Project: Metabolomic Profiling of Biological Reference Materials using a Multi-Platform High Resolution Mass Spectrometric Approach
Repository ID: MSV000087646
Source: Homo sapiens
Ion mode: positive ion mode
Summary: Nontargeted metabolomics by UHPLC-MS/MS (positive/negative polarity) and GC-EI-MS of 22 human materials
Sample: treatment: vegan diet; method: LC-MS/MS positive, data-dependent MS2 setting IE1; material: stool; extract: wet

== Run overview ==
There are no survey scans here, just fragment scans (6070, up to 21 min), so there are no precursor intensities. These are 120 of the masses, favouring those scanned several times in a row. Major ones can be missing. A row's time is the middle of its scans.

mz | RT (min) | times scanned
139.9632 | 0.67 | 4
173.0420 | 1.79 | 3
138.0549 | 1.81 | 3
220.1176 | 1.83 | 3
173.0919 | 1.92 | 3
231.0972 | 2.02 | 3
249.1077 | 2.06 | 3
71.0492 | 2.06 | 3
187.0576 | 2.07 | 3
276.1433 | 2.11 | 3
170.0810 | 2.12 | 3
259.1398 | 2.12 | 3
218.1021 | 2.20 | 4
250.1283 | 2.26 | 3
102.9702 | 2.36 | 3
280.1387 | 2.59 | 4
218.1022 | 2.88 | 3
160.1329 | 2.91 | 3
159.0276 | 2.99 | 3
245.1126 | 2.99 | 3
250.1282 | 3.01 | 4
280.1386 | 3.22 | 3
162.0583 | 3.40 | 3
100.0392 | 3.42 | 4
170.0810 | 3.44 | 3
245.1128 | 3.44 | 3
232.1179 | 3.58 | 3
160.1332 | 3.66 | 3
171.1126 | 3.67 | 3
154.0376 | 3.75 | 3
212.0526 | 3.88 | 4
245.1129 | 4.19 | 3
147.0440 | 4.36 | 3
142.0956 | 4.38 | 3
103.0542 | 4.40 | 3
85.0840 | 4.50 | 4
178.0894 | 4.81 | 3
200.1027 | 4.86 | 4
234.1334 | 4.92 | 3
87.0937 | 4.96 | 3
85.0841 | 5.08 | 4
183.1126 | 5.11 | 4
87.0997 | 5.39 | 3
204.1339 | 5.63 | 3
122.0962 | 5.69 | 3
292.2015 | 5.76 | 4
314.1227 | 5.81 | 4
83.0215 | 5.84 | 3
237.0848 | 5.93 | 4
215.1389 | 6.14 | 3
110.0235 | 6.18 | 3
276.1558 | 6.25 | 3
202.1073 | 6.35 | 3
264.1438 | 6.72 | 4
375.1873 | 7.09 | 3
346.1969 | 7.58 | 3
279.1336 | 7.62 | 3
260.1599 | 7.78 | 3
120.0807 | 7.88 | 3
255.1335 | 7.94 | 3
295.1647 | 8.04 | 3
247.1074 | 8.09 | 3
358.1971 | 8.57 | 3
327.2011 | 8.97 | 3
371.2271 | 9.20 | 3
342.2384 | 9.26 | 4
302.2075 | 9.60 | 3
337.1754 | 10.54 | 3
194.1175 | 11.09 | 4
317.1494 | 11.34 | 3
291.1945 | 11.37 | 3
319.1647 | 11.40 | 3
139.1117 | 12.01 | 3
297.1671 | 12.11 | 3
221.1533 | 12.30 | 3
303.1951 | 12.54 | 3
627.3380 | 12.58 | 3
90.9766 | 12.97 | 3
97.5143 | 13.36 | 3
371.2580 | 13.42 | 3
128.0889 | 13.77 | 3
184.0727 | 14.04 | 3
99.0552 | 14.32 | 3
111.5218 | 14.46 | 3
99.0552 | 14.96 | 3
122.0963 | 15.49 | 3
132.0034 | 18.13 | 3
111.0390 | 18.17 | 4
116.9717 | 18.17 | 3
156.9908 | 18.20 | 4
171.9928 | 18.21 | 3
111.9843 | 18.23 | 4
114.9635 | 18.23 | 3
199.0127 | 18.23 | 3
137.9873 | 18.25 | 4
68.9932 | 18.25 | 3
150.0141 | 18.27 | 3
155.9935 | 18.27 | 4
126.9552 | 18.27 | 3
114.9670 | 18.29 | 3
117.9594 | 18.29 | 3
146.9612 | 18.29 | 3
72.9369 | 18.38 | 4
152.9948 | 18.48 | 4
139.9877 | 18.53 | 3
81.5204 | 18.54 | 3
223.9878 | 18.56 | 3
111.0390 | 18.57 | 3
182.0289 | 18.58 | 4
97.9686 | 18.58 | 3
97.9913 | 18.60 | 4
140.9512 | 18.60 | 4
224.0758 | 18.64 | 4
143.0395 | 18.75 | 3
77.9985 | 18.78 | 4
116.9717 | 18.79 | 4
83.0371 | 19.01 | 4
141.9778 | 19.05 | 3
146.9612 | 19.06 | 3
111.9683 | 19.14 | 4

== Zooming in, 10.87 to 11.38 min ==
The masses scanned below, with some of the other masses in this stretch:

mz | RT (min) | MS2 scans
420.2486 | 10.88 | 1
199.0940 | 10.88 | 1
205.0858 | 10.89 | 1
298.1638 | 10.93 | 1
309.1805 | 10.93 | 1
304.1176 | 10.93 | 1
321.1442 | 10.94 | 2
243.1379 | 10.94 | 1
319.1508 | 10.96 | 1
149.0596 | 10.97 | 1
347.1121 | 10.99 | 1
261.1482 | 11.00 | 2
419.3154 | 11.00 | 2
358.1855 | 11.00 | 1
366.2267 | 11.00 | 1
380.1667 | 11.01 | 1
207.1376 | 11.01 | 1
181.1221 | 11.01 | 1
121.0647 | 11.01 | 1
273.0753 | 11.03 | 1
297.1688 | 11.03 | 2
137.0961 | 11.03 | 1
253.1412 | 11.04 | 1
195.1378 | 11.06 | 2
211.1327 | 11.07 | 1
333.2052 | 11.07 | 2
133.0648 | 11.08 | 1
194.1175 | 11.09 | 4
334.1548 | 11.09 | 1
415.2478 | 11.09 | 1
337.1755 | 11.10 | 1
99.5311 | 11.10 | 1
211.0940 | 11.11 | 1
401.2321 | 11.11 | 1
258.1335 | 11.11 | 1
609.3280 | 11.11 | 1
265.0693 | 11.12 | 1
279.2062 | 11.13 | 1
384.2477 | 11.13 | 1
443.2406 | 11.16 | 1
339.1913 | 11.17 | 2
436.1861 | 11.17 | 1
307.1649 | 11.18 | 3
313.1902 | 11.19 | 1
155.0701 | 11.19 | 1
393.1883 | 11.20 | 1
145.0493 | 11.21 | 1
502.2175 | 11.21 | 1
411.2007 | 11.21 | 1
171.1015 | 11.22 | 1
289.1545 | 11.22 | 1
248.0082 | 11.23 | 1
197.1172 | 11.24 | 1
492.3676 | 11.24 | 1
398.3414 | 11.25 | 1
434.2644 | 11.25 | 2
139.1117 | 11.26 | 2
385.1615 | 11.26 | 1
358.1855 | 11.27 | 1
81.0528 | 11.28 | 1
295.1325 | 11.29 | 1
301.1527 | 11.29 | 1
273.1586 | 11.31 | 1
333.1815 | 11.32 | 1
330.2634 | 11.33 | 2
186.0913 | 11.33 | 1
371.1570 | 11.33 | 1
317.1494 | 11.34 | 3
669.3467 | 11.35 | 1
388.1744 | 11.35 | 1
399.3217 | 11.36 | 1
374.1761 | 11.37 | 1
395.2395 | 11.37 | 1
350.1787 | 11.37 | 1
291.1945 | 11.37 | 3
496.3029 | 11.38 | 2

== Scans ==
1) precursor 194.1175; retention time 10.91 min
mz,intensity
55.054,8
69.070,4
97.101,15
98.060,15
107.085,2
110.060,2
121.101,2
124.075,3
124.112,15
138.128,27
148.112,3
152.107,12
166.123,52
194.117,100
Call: Ion formula C11H16NO2+; adduct and structure open. Confidence 0.92.
Fragment ions:
  55.054 = C4H7+ (loss of C7H9NO2)
  69.070 = C5H9+ (loss of C6H7NO2)
  97.101 = C7H13+ (loss of C4H3NO2)
  98.060 = C5H8NO+ (loss of C6H8O)
  121.101 = C9H13+ (loss of C2H3NO2)
  124.075 = C7H10NO+ (loss of C4H6O)
  124.112 = C8H14N+ (loss of C3H2O2)
  138.128 = C9H16N+ (loss of C2O2)
  148.112 = C10H14N+ (loss of CH2O2)
  152.107 = C9H14NO+ (loss of C2H2O)
  166.123 = C10H16NO+ (loss of CO)
  194.117 = precursor

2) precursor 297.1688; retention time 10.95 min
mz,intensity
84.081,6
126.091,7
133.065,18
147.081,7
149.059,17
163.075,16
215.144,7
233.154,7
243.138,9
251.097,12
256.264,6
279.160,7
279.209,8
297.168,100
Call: Neutral losses: 3 H2O to 243.138, CH2O2 + H2O to 233.154. By mass alone: 126.091 C7H12NO+, 84.081 C5H10N+. Often a marker: 84.081 (lysine or pipecolate immonium); isomers are possible. No confident formula. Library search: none.

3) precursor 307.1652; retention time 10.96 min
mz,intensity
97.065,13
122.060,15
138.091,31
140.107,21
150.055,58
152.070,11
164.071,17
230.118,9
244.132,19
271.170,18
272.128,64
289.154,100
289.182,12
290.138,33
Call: Ion formula C16H23N2O4+; adduct and structure open. Confidence 0.98.
Fragment ions:
  97.065 = C6H9O+
  122.060 = C7H8NO+ (loss of C9H15NO3)
  138.091 = C8H12NO+ (loss of C8H11NO3)
  140.107 = C8H14NO+ (loss of C8H9NO3)
  150.055 = C8H8NO2+ (loss of C8H15NO2)
  152.070 = C8H10NO2+ (loss of C8H13NO2)
  164.071 = C9H10NO2+ (loss of C7H13NO2)
  230.118 = C14H16NO2+ (loss of C2H7NO2)
  244.132 = C15H18NO2+ (loss of CH5NO2)
  272.128 = C16H18NO3+ (loss of H2O + NH3)
  289.154 = C16H21N2O3+ (loss of H2O)
  290.138 = C16H20NO4+ (loss of NH3)

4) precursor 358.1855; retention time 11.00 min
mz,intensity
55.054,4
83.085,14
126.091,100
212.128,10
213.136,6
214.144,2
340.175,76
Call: Level 4: C17H28NO7+.
Fragment ions:
  83.085 = C6H11+
  126.091 = C7H12NO+
  212.128 = C11H18NO3+ (loss of C6H10O4)
  340.175 = C17H26NO6+ (loss of H2O)

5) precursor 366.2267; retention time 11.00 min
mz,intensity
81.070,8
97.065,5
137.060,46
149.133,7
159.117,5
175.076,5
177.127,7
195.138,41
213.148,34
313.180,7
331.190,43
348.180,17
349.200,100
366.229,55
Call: Tentative composition C20H32NO5+. Confidence 0.66.
Fragment ions:
  81.070 = C6H9+
  97.065 = C6H9O+
  137.060 = C8H9O2+
  149.133 = C11H17+
  159.117 = C12H15+
  175.076 = C11H11O2+ (loss of C9H21NO3)
  177.127 = C12H17O+ (loss of C8H15NO4)
  195.138 = C12H19O2+ (loss of C8H13NO3)
  213.148 = C12H21O3+ (loss of C8H11NO2)
  313.180 = C20H25O3+ (loss of 2 H2O + NH3)
  331.190 = C20H27O4+ (loss of H2O + NH3)
  349.200 = C20H29O5+ (loss of NH3)
  366.229 = precursor

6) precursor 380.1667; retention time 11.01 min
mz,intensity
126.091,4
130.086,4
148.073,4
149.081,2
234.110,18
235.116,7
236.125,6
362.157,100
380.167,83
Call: Neutral losses: H2O to 362.157, C6H10O4 to 234.110. Candidate ion formulas, none certain: C14H26N3O9+, score 0.32. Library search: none.

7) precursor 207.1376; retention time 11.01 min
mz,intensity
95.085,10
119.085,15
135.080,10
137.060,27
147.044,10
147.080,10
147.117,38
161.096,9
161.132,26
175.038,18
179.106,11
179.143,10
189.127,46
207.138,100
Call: Ion formula C13H19O2+; adduct and structure open. Confidence 1.00.
Fragment ions:
  95.085 = C7H11+ (loss of C6H8O2)
  119.085 = C9H11+ (loss of C4H8O2)
  135.080 = C9H11O+ (loss of C4H8O)
  137.060 = C8H9O2+ (loss of C5H10)
  147.080 = C10H11O+ (loss of C3H8O)
  147.117 = C11H15+ (loss of C2H4O2)
  161.096 = C11H13O+ (loss of C2H6O)
  161.132 = C12H17+ (loss of CH2O2)
  179.106 = C11H15O2+ (loss of C2H4)
  179.143 = C12H19O+ (loss of CO)
  189.127 = C13H17O+ (loss of H2O)
  207.138 = precursor

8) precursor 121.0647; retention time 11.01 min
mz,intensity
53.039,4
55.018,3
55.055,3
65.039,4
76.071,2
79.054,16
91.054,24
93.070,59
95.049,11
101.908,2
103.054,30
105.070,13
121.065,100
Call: Ion formula C8H9O+; adduct and structure open. Confidence 1.00. Likely class: Benzene and substituted derivatives.
Fragment ions:
  53.039 = C4H5+ (loss of C4H4O)
  55.018 = C3H3O+ (loss of C5H6)
  55.055 = C4H7+ (loss of C4H2O)
  65.039 = C5H5+ (loss of C3H4O)
  79.054 = C6H7+ (loss of C2H2O)
  91.054 = C7H7+ (loss of CH2O)
  93.070 = C7H9+ (loss of CO)
  95.049 = C6H7O+ (loss of C2H2)
  103.054 = C8H7+ (loss of H2O)
  121.065 = precursor

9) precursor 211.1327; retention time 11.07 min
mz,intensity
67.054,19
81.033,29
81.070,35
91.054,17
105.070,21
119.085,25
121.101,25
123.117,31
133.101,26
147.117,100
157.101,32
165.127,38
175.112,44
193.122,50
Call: Ion formula C12H19O3+; adduct and structure open. Confidence 1.00.
Fragment ions:
  67.054 = C5H7+ (loss of C7H12O3)
  81.033 = C5H5O+ (loss of C7H14O2)
  81.070 = C6H9+ (loss of C6H10O3)
  91.054 = C7H7+ (loss of C5H12O3)
  105.070 = C8H9+ (loss of C4H10O3)
  119.085 = C9H11+ (loss of C3H8O3)
  121.101 = C9H13+ (loss of C3H6O3)
  123.117 = C9H15+ (loss of C3H4O3)
  133.101 = C10H13+ (loss of C2H6O3)
  147.117 = C11H15+ (loss of CH2O2 + H2O)
  157.101 = C12H13+ (loss of 3 H2O)
  165.127 = C11H17O+ (loss of CH2O2)
  175.112 = C12H15O+ (loss of 2 H2O)
  193.122 = C12H17O2+ (loss of H2O)

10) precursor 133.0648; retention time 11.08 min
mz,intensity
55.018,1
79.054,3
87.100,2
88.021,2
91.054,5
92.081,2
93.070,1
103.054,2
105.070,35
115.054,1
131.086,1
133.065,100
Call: Ion formula C9H9O+; adduct and structure open. Confidence 1.00.
Fragment ions:
  79.054 = C6H7+ (loss of C3H2O)
  91.054 = C7H7+ (loss of C2H2O)
  103.054 = C8H7+ (loss of CH2O)
  105.070 = C8H9+ (loss of CO)
  133.065 = precursor

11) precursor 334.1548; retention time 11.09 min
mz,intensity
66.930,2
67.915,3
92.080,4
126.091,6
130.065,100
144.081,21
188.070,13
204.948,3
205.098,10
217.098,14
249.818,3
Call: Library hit: C(c1c[nH]c2ccccc12)C(NCc1c[nH]c2ccccc12)C(=O)O; C20H19N3O2; [M+H]+. A positional isomer or stereoisomer could give the same spectrum.
Fragment ions:
  130.065 = C9H8N+ indolylmethyl (quinolinium)
  144.081 = C10H10N+ (loss of C10H10N2O2)
  188.070 = C11H10NO2+ (*C(Cc1c[nH]c2ccccc12)C(=O)O)
  205.098 = C11H13N2O2+ (loss of C9H7N)
  217.098 = C12H13N2O2+ (loss of C8H7N)

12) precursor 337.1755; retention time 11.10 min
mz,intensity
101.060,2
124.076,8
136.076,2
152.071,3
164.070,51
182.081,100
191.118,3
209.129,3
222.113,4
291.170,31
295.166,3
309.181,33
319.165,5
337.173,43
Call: Ion formula C17H25N2O5+; adduct and structure open. Confidence 0.92.
Fragment ions:
  124.076 = C7H10NO+
  164.070 = C9H10NO2+ (loss of C8H15NO3)
  182.081 = C9H12NO3+ (loss of C8H13NO2)
  222.113 = C12H16NO3+ (loss of C5H9NO2)
  291.170 = C16H23N2O3+ (loss of CH2O2)
  309.181 = C16H25N2O4+ (loss of CO)
  319.165 = C17H23N2O4+ (loss of H2O)
  337.173 = precursor

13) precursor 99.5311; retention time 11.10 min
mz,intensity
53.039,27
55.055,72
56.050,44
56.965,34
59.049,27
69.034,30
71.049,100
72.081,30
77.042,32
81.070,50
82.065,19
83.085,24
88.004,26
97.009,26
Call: No confident formula. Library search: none.

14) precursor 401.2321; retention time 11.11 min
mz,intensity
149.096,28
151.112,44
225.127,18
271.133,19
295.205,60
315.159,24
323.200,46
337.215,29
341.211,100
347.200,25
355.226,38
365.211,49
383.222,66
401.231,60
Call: Ion formula C24H33O5+; adduct and structure open. Confidence 1.00.
Fragment ions:
  149.096 = C10H13O+
  151.112 = C10H15O+
  225.127 = C16H17O+ (loss of C8H16O4)
  271.133 = C17H19O3+ (loss of C7H14O2)
  295.205 = C21H27O+ (loss of C3H6O4)
  315.159 = C19H23O4+ (loss of C5H10O)
  323.200 = C22H27O2+ (loss of C2H6O3)
  341.211 = C22H29O3+ (loss of C2H4O2)
  347.200 = C24H27O2+ (loss of 3 H2O)
  355.226 = C23H31O3+ (loss of CH2O2)
  365.211 = C24H29O3+ (loss of 2 H2O)
  383.222 = C24H31O4+ (loss of H2O)
  401.231 = precursor

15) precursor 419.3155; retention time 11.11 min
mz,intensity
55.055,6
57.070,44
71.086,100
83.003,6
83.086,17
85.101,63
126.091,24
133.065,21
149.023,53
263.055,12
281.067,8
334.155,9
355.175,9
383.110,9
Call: C26H43O4+; most likely C26H42O4 as [M+H]+. No structure assigned. Confidence 0.95. Likely class: Benzene and substituted derivatives.
Fragment ions:
  55.055 = C4H7+
  57.070 = C4H9+
  71.086 = C5H11+
  83.086 = C6H11+
  85.101 = C6H13+
  133.065 = C9H9O+
  149.023 = C8H5O3+

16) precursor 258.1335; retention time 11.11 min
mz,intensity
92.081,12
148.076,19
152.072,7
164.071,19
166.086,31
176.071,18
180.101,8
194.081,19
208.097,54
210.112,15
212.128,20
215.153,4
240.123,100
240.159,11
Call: C12H20NO5+; most likely C12H19NO5 as [M+H]+. No structure assigned. Confidence 0.96.
Fragment ions:
  148.076 = C9H10NO+
  164.071 = C9H10NO2+
  166.086 = C9H12NO2+ (loss of C3H8O3)
  176.071 = C10H10NO2+
  180.101 = C10H14NO2+ (loss of C2H6O3)
  194.081 = C10H12NO3+
  208.097 = C11H14NO3+
  210.112 = C11H16NO3+ (loss of CH4O2)
  212.128 = C11H18NO3+ (loss of CH2O2)
  240.123 = C12H18NO4+ (loss of H2O)

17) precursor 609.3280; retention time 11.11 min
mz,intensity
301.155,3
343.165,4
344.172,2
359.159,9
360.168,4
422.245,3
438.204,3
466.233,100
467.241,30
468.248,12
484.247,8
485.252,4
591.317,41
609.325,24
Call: C33H45N4O7+; most likely C33H44N4O7 as [M+H]+. No structure assigned. Confidence 0.98. Likely class: Tetrapyrroles and derivatives.
Fragment ions:
  466.233 = C26H32N3O5+ (loss of C7H13NO2)
  468.248 = C26H34N3O5+ (loss of C7H11NO2)
  484.247 = C31H34NO4+
  591.317 = C33H43N4O6+ (loss of H2O)
  609.325 = precursor

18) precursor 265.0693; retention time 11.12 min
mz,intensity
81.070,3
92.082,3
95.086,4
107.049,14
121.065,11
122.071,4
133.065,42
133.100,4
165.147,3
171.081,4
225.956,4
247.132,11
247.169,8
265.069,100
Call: By mass alone: 121.065 C8H9O+, 107.049 C7H7O+, 95.086 C7H11+, 81.070 C6H9+. No confident formula. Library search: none.

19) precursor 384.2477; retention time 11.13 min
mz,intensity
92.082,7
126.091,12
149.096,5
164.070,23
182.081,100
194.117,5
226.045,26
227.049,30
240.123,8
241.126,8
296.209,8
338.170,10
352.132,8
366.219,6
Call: By mass alone: 149.096 C10H13O+, 126.091 C7H12NO+. No confident formula. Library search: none.

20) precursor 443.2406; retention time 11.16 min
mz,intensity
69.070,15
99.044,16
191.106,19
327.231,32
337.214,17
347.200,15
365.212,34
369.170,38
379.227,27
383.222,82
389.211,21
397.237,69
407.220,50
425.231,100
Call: Neutral losses: H2O to 425.231, 2 H2O to 407.220, CH2O2 to 397.237. By mass alone: 99.044 C5H7O2+, 69.070 C5H9+. Candidate ion formulas, none certain: C25H32N4NaO2+, score 0.08. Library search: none.

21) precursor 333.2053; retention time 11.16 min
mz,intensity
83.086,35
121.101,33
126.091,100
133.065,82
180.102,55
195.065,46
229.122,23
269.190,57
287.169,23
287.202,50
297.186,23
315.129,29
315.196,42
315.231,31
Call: Neutral losses: H2O to 315.196, CH2O2 + H2O to 269.190. By mass alone: 126.091 C7H12NO+, 121.101 C9H13+, 83.086 C6H11+. No confident formula. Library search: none.

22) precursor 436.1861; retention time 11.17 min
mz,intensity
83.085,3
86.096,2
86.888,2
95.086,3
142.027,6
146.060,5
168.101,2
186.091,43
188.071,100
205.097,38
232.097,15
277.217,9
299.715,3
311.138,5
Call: C24H26N3O5+; most likely C24H25N3O5 as [M+H]+. No structure assigned. Confidence 0.82.
Fragment ions:
  146.060 = C9H8NO+
  186.091 = C12H12NO+
  188.071 = C11H10NO2+
  205.097 = C11H13N2O2+
  232.097 = C13H14NO3+
  311.138 = C18H19N2O3+ (loss of C6H7NO2)

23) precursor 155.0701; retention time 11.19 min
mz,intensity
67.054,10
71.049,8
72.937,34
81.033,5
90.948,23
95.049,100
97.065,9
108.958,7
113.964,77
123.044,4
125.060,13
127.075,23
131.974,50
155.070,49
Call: Ion formula C8H11O3+; adduct and structure open.

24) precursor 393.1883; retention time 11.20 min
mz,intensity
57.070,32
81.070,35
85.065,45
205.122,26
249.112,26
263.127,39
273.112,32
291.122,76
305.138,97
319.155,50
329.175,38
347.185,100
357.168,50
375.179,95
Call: Neutral losses: H2O to 375.179, 2 H2O to 357.168. By mass alone: 85.065 C5H9O+, 81.070 C6H9+, 57.070 C4H9+. No confident formula. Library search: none.

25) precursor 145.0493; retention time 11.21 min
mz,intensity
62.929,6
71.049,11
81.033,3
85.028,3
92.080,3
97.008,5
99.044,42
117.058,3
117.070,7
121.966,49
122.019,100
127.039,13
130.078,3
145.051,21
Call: Ion formula C6H9O4+; adduct and structure open. Much of the strong signal is not assigned to this ion.

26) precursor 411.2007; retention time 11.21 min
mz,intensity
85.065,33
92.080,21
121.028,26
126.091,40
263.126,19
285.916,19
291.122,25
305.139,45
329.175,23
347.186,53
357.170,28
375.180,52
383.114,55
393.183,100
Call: Neutral losses: 2 H2O to 375.180, 3 H2O to 357.170, CH2O2 + H2O to 347.186. By mass alone: 126.091 C7H12NO+, 85.065 C5H9O+. No confident formula. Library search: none.

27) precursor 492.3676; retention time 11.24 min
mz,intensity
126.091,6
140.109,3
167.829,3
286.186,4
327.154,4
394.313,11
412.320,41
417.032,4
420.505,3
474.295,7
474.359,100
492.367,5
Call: Tentative composition C29H50NO5+. Confidence 0.82.
Fragment ions:
  126.091 = C7H12NO+
  412.320 = C27H42NO2+
  474.359 = C29H48NO4+ (loss of H2O)
  492.367 = precursor
Ranked candidates for C29H49NO5 [M+H]+:
  COC(=O)CCN(C)C(=O)CCC(C)C1CCC2C3C(O)CC4CC(O)CCC4(C)C3CCC12C (0.13)
  none of these (0.87)

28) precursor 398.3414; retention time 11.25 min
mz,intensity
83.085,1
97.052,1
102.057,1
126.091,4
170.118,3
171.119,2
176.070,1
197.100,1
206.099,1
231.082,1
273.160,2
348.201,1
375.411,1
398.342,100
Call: By mass alone: 170.118 C9H16NO2+, 126.091 C7H12NO+, 83.085 C6H11+. No confident formula. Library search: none.

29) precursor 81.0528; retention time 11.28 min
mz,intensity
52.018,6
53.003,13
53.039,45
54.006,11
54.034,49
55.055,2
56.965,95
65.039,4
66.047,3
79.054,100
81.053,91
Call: No confident formula. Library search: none.

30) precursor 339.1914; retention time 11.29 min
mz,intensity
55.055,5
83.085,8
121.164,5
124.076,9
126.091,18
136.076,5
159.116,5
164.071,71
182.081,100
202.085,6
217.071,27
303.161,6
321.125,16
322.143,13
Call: Candidate ion formulas, none certain: C17H27N2O5+, score 0.57. The first would be C17H26N2O5 as [M+H]+. Assuming C17H27N2O5+: assigned product ions: 182.081 C9H12NO3+, 164.071 C9H10NO2+, 159.116 C12H15+, 136.076 C8H10NO+, 126.091 C7H12NO+, 124.076 C7H10NO+, 83.085 C6H11+, 55.055 C4H7+. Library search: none.

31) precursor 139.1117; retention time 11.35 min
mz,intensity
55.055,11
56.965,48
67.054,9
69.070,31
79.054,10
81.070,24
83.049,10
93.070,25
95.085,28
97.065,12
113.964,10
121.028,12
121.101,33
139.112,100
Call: Ion formula C9H15O+; adduct and structure open. Confidence 1.00.
Fragment ions:
  55.055 = C4H7+ (loss of C5H8O)
  67.054 = C5H7+ (loss of C4H8O)
  69.070 = C5H9+ (loss of C4H6O)
  79.054 = C6H7+ (loss of C3H8O)
  81.070 = C6H9+ (loss of C3H6O)
  83.049 = C5H7O+ (loss of C4H8)
  93.070 = C7H9+ (loss of C2H6O)
  95.085 = C7H11+ (loss of C2H4O)
  97.065 = C6H9O+ (loss of C3H6)
  121.101 = C9H13+ (loss of H2O)
  139.112 = precursor
Ranked candidates:
  Trans,cis-2,6-Nonadienal, CCC=CCCC=CC=O as [M+H]+ (0.10)
  4-Hydroxynonenal, CCCCCC(O)C=CC=O as [M+H-H2O]+ (0.05)
  2-prop-2-enylcyclohexan-1-one, C=CCC1CCCCC1=O as [M+H]+ (0.03)
  none of these (0.82)

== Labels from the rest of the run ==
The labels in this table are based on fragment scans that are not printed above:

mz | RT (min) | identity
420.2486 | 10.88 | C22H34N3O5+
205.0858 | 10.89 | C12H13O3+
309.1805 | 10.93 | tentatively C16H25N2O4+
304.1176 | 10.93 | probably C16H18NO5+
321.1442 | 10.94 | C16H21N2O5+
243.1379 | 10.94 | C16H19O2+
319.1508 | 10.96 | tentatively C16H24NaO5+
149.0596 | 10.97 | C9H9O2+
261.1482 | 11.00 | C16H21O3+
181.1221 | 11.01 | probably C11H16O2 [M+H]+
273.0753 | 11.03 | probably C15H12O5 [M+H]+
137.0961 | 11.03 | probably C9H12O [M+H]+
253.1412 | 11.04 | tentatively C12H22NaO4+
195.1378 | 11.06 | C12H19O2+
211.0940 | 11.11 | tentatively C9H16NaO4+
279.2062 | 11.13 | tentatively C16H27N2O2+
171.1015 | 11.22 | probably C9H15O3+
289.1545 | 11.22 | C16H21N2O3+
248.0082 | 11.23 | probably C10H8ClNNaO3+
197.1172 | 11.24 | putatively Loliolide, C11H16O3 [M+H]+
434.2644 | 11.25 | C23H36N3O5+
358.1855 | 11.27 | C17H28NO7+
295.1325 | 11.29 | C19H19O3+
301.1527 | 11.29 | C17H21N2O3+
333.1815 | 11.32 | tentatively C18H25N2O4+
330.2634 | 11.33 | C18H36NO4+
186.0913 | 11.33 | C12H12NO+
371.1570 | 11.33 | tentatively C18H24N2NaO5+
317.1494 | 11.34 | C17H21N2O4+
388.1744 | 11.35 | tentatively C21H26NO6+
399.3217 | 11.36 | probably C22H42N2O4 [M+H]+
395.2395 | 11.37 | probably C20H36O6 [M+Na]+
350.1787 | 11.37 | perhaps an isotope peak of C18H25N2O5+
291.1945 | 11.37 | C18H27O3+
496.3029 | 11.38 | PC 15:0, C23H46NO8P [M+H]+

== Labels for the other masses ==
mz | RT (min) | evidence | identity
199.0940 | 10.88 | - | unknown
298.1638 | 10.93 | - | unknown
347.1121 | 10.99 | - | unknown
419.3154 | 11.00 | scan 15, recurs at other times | probably C26H42O4 [M+H]+ (perhaps background, or a peak's tail)
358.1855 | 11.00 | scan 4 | C17H28NO7+
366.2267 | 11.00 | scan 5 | tentatively C20H32NO5+
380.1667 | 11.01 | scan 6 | unknown
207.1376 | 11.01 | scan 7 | C13H19O2+
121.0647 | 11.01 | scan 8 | C8H9O+
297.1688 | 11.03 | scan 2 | unknown
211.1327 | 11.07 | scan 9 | C12H19O3+
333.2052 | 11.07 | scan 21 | unknown
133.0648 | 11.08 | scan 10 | C9H9O+
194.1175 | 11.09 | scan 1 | C11H16NO2+
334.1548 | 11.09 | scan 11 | putatively O=C(O)C(Cc1c[nH]c2ccccc12)NCc1c[nH]c2ccccc12, C20H19N3O2 [M+H]+
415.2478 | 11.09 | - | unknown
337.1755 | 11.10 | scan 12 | C17H25N2O5+
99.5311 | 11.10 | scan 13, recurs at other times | unknown (perhaps background, or a peak's tail)
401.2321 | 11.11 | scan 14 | C24H33O5+
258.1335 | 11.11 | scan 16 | probably C12H19NO5 [M+H]+
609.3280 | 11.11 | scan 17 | probably C33H44N4O7 [M+H]+
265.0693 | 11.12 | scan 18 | unknown
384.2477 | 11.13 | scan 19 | unknown
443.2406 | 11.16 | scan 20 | unknown
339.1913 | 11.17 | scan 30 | unknown
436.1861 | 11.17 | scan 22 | probably C24H25N3O5 [M+H]+
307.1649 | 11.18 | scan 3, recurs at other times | C16H23N2O4+ (perhaps background, or a peak's tail)
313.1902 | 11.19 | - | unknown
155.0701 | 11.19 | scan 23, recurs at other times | probably C8H11O3+ (perhaps background, or a peak's tail)
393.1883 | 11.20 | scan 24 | unknown
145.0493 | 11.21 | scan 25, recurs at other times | probably C6H9O4+ (the spectrum may be mixed) (perhaps background, or a peak's tail)
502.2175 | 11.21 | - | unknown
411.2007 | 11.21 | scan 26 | unknown
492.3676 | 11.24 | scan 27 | tentatively C29H50NO5+
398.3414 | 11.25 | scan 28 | unknown
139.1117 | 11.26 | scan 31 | C9H15O+
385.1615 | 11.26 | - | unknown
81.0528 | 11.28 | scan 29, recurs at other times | unknown (perhaps background, or a peak's tail)
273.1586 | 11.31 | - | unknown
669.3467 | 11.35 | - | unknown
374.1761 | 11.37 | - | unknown